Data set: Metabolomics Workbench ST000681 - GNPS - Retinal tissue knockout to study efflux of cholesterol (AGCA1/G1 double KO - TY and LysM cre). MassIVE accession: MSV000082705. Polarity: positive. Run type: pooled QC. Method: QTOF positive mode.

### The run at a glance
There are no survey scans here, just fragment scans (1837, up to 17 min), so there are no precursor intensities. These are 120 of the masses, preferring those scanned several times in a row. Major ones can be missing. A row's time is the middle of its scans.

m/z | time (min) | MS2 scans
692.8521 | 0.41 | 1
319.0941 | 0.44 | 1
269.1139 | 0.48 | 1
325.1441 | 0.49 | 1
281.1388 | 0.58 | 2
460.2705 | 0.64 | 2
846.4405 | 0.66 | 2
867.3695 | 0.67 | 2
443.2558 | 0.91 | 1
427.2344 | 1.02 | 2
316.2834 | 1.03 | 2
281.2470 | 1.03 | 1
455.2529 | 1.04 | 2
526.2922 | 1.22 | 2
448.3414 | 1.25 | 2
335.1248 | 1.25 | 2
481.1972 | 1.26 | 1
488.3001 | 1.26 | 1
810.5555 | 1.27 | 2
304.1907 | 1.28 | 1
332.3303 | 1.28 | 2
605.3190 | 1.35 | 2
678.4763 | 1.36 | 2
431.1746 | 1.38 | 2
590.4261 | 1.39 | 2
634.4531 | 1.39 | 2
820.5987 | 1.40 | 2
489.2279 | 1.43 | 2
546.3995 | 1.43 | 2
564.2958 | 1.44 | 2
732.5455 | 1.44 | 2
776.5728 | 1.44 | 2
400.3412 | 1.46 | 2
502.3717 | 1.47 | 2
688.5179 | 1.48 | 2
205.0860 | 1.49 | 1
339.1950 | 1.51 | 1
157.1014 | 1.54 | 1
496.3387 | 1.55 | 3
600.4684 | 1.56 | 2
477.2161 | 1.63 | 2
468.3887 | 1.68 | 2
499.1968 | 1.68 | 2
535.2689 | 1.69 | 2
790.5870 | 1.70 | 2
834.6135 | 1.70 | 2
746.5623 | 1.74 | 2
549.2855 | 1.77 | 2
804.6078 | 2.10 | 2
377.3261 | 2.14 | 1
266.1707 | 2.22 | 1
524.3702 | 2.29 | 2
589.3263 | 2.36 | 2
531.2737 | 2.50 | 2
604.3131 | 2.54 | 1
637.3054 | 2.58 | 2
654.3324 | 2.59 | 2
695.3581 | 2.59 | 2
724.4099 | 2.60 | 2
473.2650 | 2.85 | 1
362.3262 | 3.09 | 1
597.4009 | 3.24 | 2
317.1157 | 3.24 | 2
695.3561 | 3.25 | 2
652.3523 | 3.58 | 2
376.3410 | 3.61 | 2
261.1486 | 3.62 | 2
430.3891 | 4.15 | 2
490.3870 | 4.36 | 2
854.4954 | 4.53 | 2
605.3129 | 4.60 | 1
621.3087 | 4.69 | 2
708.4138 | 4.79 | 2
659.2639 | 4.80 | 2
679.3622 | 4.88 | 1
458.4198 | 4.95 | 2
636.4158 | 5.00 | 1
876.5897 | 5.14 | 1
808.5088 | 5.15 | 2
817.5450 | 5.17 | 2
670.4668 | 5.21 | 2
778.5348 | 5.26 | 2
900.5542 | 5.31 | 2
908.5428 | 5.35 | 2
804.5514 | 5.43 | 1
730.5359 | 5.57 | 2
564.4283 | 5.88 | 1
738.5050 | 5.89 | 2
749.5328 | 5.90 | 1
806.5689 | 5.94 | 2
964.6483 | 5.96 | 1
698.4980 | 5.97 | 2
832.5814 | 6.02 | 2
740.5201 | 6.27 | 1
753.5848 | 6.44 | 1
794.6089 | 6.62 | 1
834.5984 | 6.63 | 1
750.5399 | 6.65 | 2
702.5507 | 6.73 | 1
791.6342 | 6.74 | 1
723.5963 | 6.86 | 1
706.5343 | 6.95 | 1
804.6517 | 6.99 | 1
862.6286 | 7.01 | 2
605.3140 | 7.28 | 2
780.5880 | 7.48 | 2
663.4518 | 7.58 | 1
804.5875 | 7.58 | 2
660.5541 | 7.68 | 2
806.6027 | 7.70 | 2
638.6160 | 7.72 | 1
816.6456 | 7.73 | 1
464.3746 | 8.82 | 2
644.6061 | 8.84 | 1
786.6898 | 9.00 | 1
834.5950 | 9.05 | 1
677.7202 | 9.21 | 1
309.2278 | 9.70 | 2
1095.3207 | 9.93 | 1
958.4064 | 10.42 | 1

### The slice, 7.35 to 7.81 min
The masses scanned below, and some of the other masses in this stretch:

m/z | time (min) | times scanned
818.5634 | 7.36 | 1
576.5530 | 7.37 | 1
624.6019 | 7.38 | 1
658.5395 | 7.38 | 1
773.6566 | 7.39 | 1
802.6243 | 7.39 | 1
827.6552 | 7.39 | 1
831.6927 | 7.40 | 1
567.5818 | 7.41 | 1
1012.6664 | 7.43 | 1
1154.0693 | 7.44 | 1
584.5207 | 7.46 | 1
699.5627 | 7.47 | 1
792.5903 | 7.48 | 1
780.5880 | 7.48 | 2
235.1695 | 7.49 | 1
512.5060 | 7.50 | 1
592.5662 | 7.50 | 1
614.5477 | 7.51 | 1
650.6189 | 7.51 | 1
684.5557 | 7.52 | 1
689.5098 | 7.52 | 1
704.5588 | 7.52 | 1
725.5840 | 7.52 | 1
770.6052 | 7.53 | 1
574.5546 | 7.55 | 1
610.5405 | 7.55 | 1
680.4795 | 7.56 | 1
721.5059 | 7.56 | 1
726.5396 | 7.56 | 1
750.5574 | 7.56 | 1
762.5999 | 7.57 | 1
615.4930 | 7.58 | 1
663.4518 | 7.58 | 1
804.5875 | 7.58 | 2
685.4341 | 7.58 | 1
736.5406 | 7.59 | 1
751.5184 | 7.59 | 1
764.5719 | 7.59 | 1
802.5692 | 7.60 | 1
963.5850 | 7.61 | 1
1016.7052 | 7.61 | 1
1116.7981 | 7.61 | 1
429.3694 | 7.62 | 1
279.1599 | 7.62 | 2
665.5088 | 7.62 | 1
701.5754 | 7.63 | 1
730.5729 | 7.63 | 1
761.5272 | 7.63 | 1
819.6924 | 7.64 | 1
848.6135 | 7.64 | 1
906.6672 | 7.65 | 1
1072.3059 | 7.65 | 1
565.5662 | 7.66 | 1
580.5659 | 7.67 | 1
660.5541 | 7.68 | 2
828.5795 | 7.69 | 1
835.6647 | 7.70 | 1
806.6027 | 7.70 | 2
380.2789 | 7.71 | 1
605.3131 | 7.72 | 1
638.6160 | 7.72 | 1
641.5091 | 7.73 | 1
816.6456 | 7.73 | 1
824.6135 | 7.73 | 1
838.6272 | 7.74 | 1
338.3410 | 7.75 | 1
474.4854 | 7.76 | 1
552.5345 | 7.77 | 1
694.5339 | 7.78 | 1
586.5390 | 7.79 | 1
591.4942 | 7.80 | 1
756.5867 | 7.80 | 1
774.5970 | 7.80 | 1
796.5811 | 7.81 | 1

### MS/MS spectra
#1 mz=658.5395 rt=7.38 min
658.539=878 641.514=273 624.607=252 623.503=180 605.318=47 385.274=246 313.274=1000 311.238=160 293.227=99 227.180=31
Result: The fragments point to diacylglycerol: DG 16:0_22:6, C41H68O5, [M+NH4]+.
Peaks:
293.227: C22H29+
311.238: C22H31O+
313.274: C19H37O3+
385.274: C25H37O3+
623.503: C41H67O4+ loss of H2O + NH3
641.514: C41H69O5+ loss of NH3
658.539: C41H72NO5+ precursor

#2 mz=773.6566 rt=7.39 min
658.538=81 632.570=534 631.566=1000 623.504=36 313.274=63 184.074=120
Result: Tentative composition C44H90N2O6P+. A better scan would help confirm this.

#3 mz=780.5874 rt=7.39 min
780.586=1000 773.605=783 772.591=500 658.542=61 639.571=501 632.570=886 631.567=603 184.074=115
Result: Composition C45H83NO7P+; not identified further. Likely class: Glycerophospholipids.
Peaks:
184.074: C5H15NO4P+
631.567: C41H75O4+
639.571: C43H75O3+
780.586: C45H83NO7P+ precursor

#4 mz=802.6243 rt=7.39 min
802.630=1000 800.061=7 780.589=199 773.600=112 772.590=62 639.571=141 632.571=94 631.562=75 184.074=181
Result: Tentative composition C45H89NO8P+.

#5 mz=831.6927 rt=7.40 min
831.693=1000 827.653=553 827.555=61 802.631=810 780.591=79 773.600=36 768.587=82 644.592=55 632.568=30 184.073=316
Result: Tentative composition C47H96N2O7P+. A better scan would help confirm this. Much of the strong signal is not assigned to this ion.

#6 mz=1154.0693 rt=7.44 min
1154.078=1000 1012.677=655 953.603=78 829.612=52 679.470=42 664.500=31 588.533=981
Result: Tentative composition C72H142N2NaO6+. This ion alone may not settle the call. Much of the strong signal is not assigned to this ion.

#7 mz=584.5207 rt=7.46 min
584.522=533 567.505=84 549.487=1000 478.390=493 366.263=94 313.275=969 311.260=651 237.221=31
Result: Level 3: DG 16:0_16:1 | C35H66O5 | [M+NH4]+.
Peaks:
311.260: C19H35O3+
313.275: C19H37O3+
549.487: C35H65O4+ loss of H2O + NH3
584.522: C35H70NO5+ precursor

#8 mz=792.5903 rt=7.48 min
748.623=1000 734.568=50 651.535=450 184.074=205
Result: Tentative composition C46H83NO7P+.

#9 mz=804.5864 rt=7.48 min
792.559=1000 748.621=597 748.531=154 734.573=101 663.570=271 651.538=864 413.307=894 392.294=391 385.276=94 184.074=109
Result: Composition C47H83NO7P+; not identified further. Likely class: Glycerophospholipids.
Peaks:
184.074: C5H15NO4P+
385.276: C25H37O3+
413.307: C27H41O3+
651.538: C43H71O4+
748.531: C43H75NO7P+ loss of C4H8

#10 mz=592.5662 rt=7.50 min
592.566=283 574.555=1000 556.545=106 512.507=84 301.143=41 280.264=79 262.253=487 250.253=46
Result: Composition C38H74NO3+; not identified further.
Peaks:
250.253: C17H32N+
262.253: C18H32N+
280.264: C18H34NO+
512.507: C32H66NO3+ loss of C6H8
556.545: C38H70NO+ loss of 2 H2O
574.555: C38H72NO2+ loss of H2O
592.566: C38H74NO3+ precursor

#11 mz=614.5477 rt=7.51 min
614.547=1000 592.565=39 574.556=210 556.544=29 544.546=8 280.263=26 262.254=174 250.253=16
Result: Likely formula C38H73NO3 ([M+Na]+, ion C38H73NNaO3+).
Peaks:
262.254: C18H32N+
614.547: C38H73NNaO3+ precursor

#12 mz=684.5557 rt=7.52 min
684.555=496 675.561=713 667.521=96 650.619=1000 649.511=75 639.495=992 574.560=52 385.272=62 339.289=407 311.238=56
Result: Composition C43H74NO5+; not identified further. A better scan would help confirm this.

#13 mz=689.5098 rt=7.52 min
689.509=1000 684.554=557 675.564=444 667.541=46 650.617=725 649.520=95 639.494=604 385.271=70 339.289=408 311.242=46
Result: Reads as inorganic or metal-containing ion.

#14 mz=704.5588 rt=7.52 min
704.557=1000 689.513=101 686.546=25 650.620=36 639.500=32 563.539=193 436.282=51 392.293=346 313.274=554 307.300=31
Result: Composition C39H79NO7P+; not identified further. Likely class: Glycerophospholipids.
Peaks:
307.300: C21H39O+
313.274: C19H37O3+
392.293: C20H43NO4P+
436.282: C21H43NO6P+
563.539: C37H71O3+
686.546: C39H77NO6P+ loss of H2O
704.557: C39H79NO7P+ precursor

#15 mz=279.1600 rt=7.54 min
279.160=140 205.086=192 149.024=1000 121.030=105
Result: [M+H]+ of C16H22O4; a weak lead is Dibutyl phthalate, CCCCOC(=O)c1ccccc1C(=O)OCCCC or something close to it. Likely class: Benzene and substituted derivatives.
Peaks:
149.024: C8H5O3+
205.086: C12H13O3+ loss of C4H10O
279.160: C16H23O4+ precursor

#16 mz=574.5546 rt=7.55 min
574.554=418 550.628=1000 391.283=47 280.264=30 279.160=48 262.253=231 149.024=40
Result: Elutes with scan 11, and the two masses fit one molecule, C38H73NO3, as [M+Na]+ there and [M+H-H2O]+ here. That would make the ion C38H72NO2+.

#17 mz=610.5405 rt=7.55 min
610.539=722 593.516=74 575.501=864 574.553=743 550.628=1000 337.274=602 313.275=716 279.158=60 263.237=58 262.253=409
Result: Composition C37H72NO5+; not identified further. Likely class: Glycerolipids.
Peaks:
262.253: C18H32N+
263.237: C18H31O+
279.158: C16H23O4+
313.275: C19H37O3+
337.274: C21H37O3+
575.501: C37H67O4+ loss of H2O + NH3
593.516: C37H69O5+ loss of NH3
610.539: C37H72NO5+ precursor

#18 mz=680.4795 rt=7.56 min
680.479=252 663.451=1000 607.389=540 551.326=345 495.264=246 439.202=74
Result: Tentatively Tris(2,4-di-tert-butylphenyl)phosphate, CC(C)(C)c1ccc(OP(=O)(Oc2ccc(C(C)(C)C)cc2C(C)(C)C)Oc2ccc(C(C)(C)C)cc2C(C)(C)C)c(C(C)(C)C)c1 (C42H63O4P, [M+NH4]+). Likely class: Organic phosphoric acids and derivatives.
Ranked candidates for C42H63O4P [M+NH4]+:
Tris(2,4-di-tert-butylphenyl)phosphate, CC(C)(C)c1ccc(OP(=O)(Oc2ccc(C(C)(C)C)cc2C(C)(C)C)Oc2ccc(C(C)(C)C)cc2C(C)(C)C)c(C(C)(C)C)c1, p=0.62
tris(3,5-ditert-butylphenyl) phosphate, CC(C)(C)c1cc(OP(=O)(Oc2cc(C(C)(C)C)cc(C(C)(C)C)c2)Oc2cc(C(C)(C)C)cc(C(C)(C)C)c2)cc(C(C)(C)C)c1, p=0.04
none of these, p=0.34
Peaks:
439.202: C26H32O4P+
495.264: C30H40O4P+
551.326: C34H48O4P+
607.389: C38H56O4P+ loss of C4H11N
663.451: C42H64O4P+ loss of NH3
680.479: C42H67NO4P+ precursor

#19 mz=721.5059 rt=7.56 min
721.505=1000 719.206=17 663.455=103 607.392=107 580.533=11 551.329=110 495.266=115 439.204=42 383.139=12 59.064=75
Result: Tentative composition C44H70N2O4P+. This ion alone may not settle the call.
Peaks:
439.204: C26H32O4P+
495.266: C30H40O4P+
551.329: C34H48O4P+
607.392: C38H56O4P+
663.455: C42H64O4P+ loss of C2H6N2
721.505: C44H70N2O4P+ precursor

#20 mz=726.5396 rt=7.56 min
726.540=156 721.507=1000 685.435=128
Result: Tentative composition C41H77NO7P+. A better scan would help confirm this. Much of the strong signal is not assigned to this ion.

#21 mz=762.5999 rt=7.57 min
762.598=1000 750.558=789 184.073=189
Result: Tentative composition C42H85NO8P+.

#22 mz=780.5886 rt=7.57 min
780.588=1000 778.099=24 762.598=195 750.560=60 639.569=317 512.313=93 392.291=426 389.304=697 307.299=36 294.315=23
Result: Tentatively the lipid PE O-40:5 (C45H82NO7P, [M+H]+).
Peaks:
307.299: C21H39O+
389.304: C25H41O3+
392.291: C20H43NO4P+
512.313: C27H47NO6P+
639.569: C43H75O3+
780.588: C45H83NO7P+ precursor

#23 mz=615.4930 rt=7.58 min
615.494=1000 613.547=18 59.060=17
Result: Composition C37H68NaO5+; not identified further. This ion alone may not settle the call.

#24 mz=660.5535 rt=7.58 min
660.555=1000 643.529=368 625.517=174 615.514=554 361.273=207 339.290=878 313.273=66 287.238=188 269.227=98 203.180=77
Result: DG 18:1_20:4, C41H70O5, [M+NH4]+; diacylglycerol by its class-specific fragments.
Peaks:
203.180: C15H23+
269.227: C20H29+
287.238: C20H31O+
313.273: C19H37O3+
339.290: C21H39O3+
361.273: C23H37O3+
625.517: C41H69O4+ loss of H2O + NH3
643.529: C41H71O5+ loss of NH3
660.555: C41H74NO5+ precursor

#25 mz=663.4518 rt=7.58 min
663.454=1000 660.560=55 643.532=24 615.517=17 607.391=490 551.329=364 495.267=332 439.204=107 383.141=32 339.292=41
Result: Comes out with scan 18, and the two masses fit one molecule, C42H63O4P, as [M+NH4]+ there and [M+H]+ here. Tris(2,4-di-tert-butylphenyl)phosphate, C42H63O4P, [M+H]+, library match (level 2). SMILES CC(C)(C)c1ccc(OP(=O)(Oc2ccc(C(C)(C)C)cc2C(C)(C)C)Oc2ccc(C(C)(C)C)cc2C(C)(C)C)c(C(C)(C)C)c1. (Organic acids and derivatives > Organic phosphoric acids and derivatives).
Peaks:
383.141: C22H24O4P+
439.204: C26H32O4P+
495.267: C30H40O4P+
551.329: C34H48O4P+
607.391: C38H56O4P+ loss of C4H8
663.454: C42H64O4P+ precursor

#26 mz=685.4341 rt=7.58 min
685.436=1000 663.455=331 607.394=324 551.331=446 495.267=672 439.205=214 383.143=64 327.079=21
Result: Elutes with scan 25, and the two masses fit one molecule, C42H63O4P, as [M+H]+ there and [M+Na]+ here. Tentatively Tris(2,4-di-tert-butylphenyl)phosphate, CC(C)(C)c1ccc(OP(=O)(Oc2ccc(C(C)(C)C)cc2C(C)(C)C)Oc2ccc(C(C)(C)C)cc2C(C)(C)C)c(C(C)(C)C)c1 (C42H63O4P, [M+Na]+). Likely class: Organic phosphoric acids and derivatives.
Ranked candidates for C42H63O4P [M+Na]+:
Tris(2,4-di-tert-butylphenyl)phosphate, CC(C)(C)c1ccc(OP(=O)(Oc2ccc(C(C)(C)C)cc2C(C)(C)C)Oc2ccc(C(C)(C)C)cc2C(C)(C)C)c(C(C)(C)C)c1, p=0.63
tris(3,5-ditert-butylphenyl) phosphate, CC(C)(C)c1cc(OP(=O)(Oc2cc(C(C)(C)C)cc(C(C)(C)C)c2)Oc2cc(C(C)(C)C)cc(C(C)(C)C)c2)cc(C(C)(C)C)c1, p=0.05
none of these, p=0.32
Peaks:
383.143: C22H24O4P+
439.205: C26H32O4P+
685.436: C42H63NaO4P+ precursor

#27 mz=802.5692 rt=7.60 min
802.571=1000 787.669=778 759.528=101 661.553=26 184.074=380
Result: Composition C45H82NNaO7P+; not identified further. This ion alone may not settle the call.

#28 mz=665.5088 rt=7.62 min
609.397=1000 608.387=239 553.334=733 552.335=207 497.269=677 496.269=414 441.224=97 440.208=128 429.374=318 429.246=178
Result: Elutes with scan 24, and the two masses fit one molecule, C41H70O5, as [M+NH4]+ there and [M+Na]+ here. So this ion is probably C41H70NaO5+.

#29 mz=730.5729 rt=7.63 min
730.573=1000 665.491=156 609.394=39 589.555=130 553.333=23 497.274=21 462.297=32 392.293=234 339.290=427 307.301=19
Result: Composition C41H81NO7P+; not identified further. Likely class: Glycerophospholipids.
Peaks:
307.301: C21H39O+
339.290: C21H39O3+
462.297: C23H45NO6P+
589.555: C39H73O3+
730.573: C41H81NO7P+ precursor

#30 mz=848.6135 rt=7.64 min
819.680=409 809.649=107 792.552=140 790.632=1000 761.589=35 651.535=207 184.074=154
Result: Tentative composition C49H87NO8P+.

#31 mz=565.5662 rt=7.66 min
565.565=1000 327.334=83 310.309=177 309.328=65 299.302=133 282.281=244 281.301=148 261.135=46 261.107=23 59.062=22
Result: Tentative composition C36H73N2O2+. The call may need more than this one scan.

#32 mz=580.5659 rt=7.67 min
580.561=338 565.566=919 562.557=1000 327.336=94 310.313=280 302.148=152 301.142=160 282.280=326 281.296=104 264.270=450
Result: Level 3: Cer 18:1;O2/19:0 | C37H73NO3 | [M+H]+.
Peaks:
264.270: C18H34N+
282.280: C18H36NO+
562.557: C37H72NO2+ loss of H2O
580.561: C37H74NO3+ precursor

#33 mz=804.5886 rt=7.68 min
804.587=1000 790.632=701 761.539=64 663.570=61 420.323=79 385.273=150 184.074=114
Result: Tentative composition C45H84NNaO7P+. A better scan would help confirm this.

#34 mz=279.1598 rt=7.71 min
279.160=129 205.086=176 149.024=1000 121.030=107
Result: Likely formula C16H22O4 ([M+H]+, ion C16H23O4+). Likely class: Benzene and substituted derivatives.
Ranked candidates for C16H22O4 [M+H]+:
Octyl hydrogen phthalate, CCCCCCCCOC(=O)c1ccccc1C(=O)O, p=0.44
Dibutyl phthalate, CCCCOC(=O)c1ccccc1C(=O)OCCCC, p=0.16
Diisobutyl phthalate, CC(C)COC(=O)c1ccccc1C(=O)OCC(C)C, p=0.04
none of these, p=0.36
Peaks:
121.030: C7H5O2+
149.024: C8H5O3+
205.086: C12H13O3+ loss of C4H10O
279.160: C16H23O4+ precursor

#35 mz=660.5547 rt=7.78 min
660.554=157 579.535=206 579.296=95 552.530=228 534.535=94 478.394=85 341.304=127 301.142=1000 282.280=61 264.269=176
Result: Likely formula C41H70O5 ([M+NH4]+, ion C41H74NO5+). Likely class: Glycerolipids. A better scan would help confirm this.
Peaks:
264.269: C18H34N+
282.280: C18H36NO+
301.142: C18H21O4+
341.304: C21H41O3+
552.530: C39H68O+•
579.535: C37H71O4+ loss of C4H3NO
660.554: C41H74NO5+ precursor

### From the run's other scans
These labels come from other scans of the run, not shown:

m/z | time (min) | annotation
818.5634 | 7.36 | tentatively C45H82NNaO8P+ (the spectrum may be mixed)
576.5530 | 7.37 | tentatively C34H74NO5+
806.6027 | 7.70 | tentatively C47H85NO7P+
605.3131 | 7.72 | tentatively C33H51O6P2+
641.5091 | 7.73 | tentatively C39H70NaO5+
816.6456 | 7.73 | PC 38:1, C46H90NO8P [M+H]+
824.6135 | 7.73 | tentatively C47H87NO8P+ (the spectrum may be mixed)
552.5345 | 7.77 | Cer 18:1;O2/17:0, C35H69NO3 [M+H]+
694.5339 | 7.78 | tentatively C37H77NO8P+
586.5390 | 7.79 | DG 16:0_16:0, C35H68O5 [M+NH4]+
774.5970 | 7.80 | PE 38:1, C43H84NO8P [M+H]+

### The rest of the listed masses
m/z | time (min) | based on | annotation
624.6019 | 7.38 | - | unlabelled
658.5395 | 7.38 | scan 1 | DG 16:0_22:6, C41H68O5 [M+NH4]+
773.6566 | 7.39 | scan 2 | tentatively C44H90N2O6P+
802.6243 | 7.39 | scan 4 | tentatively C45H89NO8P+
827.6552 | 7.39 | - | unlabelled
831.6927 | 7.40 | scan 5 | tentatively C47H96N2O7P+ (the spectrum may be mixed)
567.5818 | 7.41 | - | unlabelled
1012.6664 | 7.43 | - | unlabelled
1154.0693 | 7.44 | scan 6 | tentatively C72H142N2NaO6+ (the spectrum may be mixed)
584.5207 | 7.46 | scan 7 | DG 16:0_16:1, C35H66O5 [M+NH4]+
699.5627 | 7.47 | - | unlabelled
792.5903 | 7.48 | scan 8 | tentatively C46H83NO7P+
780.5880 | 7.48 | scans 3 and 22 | tentatively PE O-40:5, C45H82NO7P [M+H]+
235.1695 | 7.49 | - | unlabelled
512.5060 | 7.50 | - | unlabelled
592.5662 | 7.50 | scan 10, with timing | probably [M+H]+ of the molecule that gives 614.5477 (C38H73NO3)
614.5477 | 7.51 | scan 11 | probably C38H73NO3 [M+Na]+
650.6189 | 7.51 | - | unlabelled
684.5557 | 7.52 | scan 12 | probably C43H74NO5+
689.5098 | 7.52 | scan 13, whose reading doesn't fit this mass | unlabelled
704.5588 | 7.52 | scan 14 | C39H79NO7P+
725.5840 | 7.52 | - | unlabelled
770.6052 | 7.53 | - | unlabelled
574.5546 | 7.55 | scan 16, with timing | probably [M+H-H2O]+ of the molecule that gives 614.5477 (C38H73NO3)
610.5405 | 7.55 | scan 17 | C37H72NO5+
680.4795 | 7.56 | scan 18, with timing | probably [M+NH4]+ of the molecule that gives 663.4518 (putatively Tris(2,4-di-tert-butylphenyl)phosphate), usually a lab contaminant
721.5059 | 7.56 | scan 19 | tentatively C44H70N2O4P+
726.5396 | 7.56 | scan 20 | tentatively C41H77NO7P+ (the spectrum may be mixed)
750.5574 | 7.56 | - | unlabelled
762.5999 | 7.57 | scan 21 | tentatively C42H85NO8P+
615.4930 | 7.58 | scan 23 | probably C37H68NaO5+
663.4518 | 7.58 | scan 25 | putatively Tris(2,4-di-tert-butylphenyl)phosphate, C42H63O4P [M+H]+, usually a lab contaminant
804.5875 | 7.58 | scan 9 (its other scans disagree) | C47H83NO7P+
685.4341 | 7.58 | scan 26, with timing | probably [M+Na]+ of the molecule that gives 663.4518 (putatively Tris(2,4-di-tert-butylphenyl)phosphate), usually a lab contaminant
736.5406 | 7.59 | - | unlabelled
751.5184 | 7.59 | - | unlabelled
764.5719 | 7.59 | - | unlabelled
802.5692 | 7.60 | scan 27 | probably C45H82NNaO7P+
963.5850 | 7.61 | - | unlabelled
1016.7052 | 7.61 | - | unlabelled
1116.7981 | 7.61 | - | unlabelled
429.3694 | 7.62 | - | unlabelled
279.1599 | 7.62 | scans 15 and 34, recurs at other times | tentatively Dibutyl phthalate or an isomer, C16H22O4 [M+H]+, usually a lab contaminant (perhaps background, or a peak's tail)
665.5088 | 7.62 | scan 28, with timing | probably [M+Na]+ of the molecule that gives 660.5541 (DG 18:1_20:4)
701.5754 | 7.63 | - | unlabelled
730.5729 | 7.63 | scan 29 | C41H81NO7P+
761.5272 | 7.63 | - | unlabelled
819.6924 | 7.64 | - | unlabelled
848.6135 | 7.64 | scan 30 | tentatively C49H87NO8P+
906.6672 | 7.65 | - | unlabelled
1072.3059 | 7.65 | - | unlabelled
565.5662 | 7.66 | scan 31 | tentatively C36H73N2O2+
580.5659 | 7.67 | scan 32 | Cer 18:1;O2/19:0, C37H73NO3 [M+H]+
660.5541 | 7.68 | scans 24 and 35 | DG 18:1_20:4, C41H70O5 [M+NH4]+
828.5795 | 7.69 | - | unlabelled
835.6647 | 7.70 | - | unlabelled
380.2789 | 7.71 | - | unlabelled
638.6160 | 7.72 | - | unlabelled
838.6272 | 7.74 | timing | probably [M+Na]+ of the molecule that gives 816.6456 (PC 38:1)
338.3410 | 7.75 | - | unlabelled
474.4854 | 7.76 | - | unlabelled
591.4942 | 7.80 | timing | probably [M+Na]+ of the molecule that gives 586.5390 (DG 16:0_16:0)
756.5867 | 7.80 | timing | probably [M+H-H2O]+ of the molecule that gives 774.5970 (PE 38:1)
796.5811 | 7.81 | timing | probably [M+Na]+ of the molecule that gives 774.5970 (PE 38:1)

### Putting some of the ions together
- At 7.51 min, 3 masses probably come from one molecule, C38H73NO3: 614.5477 [M+Na]+, 592.5662 [M+H]+ and 574.5546 [M+H-H2O]+.
- At 7.58 min, 3 masses probably come from one molecule, putatively Tris(2,4-di-tert-butylphenyl)phosphate (C42H63O4P), usually a lab contaminant: 663.4518 [M+H]+, 685.4341 [M+Na]+ and 680.4795 [M+NH4]+.
- At 7.68 min, 2 masses probably come from one molecule, DG 18:1_20:4 (C41H70O5): 660.5541 [M+NH4]+ and 665.5088 [M+Na]+.
- At 7.73 min, 2 masses probably come from one molecule, PC 38:1 (C46H90NO8P): 816.6456 [M+H]+ and 838.6272 [M+Na]+.
- At 7.79 min, 2 masses probably come from one molecule, DG 16:0_16:0 (C35H68O5): 586.5390 [M+NH4]+ and 591.4942 [M+Na]+.
- At 7.80 min, 3 masses probably come from one molecule, PE 38:1 (C43H84NO8P): 774.5970 [M+H]+, 796.5811 [M+Na]+ and 756.5867 [M+H-H2O]+.